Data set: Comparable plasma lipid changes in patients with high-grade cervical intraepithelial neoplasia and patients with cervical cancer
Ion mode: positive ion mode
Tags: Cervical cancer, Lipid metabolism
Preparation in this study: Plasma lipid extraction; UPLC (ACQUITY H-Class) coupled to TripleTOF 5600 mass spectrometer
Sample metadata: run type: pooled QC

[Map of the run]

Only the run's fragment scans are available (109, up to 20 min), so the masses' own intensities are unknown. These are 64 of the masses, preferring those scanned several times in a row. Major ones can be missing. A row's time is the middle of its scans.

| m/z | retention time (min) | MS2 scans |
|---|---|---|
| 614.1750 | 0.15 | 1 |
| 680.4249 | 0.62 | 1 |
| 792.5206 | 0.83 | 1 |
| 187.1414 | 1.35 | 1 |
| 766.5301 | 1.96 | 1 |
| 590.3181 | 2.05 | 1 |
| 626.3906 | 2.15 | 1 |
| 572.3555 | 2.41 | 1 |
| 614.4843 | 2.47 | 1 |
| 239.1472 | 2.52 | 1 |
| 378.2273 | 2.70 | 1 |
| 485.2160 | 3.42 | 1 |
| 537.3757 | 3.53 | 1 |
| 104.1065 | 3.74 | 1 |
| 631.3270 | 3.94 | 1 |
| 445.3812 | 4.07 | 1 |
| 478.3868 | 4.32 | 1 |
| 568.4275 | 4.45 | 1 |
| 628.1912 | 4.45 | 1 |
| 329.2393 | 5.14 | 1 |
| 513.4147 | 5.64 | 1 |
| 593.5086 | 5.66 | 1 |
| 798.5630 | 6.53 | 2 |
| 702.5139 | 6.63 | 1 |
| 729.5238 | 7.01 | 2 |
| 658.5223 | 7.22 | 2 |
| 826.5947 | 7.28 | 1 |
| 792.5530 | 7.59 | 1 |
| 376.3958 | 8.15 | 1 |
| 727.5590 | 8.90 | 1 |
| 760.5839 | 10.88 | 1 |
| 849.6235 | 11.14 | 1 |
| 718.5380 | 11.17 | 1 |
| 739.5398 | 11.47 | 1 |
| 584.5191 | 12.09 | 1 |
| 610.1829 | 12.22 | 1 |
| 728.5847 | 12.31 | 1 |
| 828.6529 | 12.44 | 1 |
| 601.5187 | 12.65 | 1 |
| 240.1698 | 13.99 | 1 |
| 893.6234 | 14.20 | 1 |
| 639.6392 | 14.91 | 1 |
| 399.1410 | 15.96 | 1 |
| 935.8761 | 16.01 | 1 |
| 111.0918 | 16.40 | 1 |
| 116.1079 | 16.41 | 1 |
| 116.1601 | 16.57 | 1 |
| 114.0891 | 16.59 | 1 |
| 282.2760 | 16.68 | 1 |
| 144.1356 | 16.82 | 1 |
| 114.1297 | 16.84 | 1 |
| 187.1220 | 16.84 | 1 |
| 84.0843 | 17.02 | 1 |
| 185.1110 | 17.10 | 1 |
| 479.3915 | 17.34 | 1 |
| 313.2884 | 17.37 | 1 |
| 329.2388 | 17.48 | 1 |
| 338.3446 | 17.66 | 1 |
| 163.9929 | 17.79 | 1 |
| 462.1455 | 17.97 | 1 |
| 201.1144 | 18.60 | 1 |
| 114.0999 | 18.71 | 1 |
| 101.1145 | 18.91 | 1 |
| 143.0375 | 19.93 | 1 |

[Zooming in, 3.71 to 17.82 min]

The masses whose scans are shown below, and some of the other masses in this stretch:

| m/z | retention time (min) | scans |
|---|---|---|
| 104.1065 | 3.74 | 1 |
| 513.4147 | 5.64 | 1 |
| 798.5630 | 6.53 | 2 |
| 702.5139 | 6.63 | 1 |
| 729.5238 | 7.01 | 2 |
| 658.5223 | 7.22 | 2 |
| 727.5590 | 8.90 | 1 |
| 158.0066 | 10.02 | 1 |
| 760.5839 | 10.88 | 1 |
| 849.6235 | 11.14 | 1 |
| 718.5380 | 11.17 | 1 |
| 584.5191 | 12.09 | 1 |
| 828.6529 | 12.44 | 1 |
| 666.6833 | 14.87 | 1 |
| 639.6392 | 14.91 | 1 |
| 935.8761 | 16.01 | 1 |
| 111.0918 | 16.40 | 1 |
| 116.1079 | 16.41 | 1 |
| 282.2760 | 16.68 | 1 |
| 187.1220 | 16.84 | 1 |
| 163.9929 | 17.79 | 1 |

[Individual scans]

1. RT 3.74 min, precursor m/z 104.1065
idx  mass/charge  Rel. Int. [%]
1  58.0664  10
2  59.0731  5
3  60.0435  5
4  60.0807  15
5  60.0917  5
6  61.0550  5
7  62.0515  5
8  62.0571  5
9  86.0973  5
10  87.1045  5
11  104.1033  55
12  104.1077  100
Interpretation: Composition C5H14NO+; not identified further.
Assigned peaks: 58.0664 C3H8N+ | 60.0435 C2H6NO+ | 60.0807 C3H10N+ | 86.0973 C5H12N+ | 104.1077 C5H14NO+ (precursor)

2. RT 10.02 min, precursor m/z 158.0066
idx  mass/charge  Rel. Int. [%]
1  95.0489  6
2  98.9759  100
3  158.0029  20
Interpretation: Reads as inorganic or metal-containing ion.

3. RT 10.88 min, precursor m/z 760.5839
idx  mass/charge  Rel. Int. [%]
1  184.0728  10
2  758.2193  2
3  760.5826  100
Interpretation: Likely formula C42H82NO8P ([M+H]+, ion C42H83NO8P+). Likely class: Glycerophospholipids.
Assigned peaks: 184.0728 C5H15NO4P+ | 760.5826 C42H83NO8P+ (precursor)

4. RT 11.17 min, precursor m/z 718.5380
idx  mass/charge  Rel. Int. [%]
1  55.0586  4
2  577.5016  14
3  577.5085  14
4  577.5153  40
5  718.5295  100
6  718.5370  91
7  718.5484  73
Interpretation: Likely formula C39H76NO8P ([M+H]+, ion C39H77NO8P+).
Assigned peaks: 577.5153 C37H69O4+ | 718.5370 C39H77NO8P+ (precursor)

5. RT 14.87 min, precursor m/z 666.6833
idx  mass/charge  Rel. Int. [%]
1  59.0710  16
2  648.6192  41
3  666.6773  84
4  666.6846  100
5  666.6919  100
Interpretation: Reads as inorganic or metal-containing ion.

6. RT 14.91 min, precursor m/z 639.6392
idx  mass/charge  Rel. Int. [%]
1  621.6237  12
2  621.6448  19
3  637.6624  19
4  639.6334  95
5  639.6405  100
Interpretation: Reads as inorganic or metal-containing ion.

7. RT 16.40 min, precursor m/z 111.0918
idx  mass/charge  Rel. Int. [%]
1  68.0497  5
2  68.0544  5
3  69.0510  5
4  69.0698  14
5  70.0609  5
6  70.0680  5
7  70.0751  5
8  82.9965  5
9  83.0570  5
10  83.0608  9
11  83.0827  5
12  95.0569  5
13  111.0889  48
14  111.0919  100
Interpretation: Composition C6H11N2+; not identified further.

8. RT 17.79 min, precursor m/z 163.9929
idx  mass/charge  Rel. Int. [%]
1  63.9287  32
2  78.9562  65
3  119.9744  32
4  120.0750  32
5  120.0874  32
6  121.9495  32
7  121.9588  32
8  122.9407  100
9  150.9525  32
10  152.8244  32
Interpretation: Reads as inorganic or metal-containing ion.

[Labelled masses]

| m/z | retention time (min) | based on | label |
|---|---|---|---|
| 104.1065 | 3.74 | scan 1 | C5H14NO+ |
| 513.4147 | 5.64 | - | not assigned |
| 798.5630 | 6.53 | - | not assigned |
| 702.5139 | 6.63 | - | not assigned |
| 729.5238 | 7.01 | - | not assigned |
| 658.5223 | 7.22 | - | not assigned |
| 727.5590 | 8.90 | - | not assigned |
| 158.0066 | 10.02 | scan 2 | probably an inorganic or metal-containing ion |
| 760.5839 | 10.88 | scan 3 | probably C42H82NO8P [M+H]+ |
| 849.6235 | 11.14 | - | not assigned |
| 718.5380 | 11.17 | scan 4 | probably C39H76NO8P [M+H]+ |
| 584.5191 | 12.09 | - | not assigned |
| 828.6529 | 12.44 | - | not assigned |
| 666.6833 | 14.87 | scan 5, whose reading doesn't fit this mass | not assigned |
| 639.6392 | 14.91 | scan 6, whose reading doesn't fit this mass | not assigned |
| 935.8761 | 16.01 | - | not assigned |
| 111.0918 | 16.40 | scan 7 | probably C6H11N2+ |
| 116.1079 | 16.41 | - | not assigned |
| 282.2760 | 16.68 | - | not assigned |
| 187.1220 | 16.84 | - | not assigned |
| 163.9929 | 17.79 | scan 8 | probably an inorganic or metal-containing ion |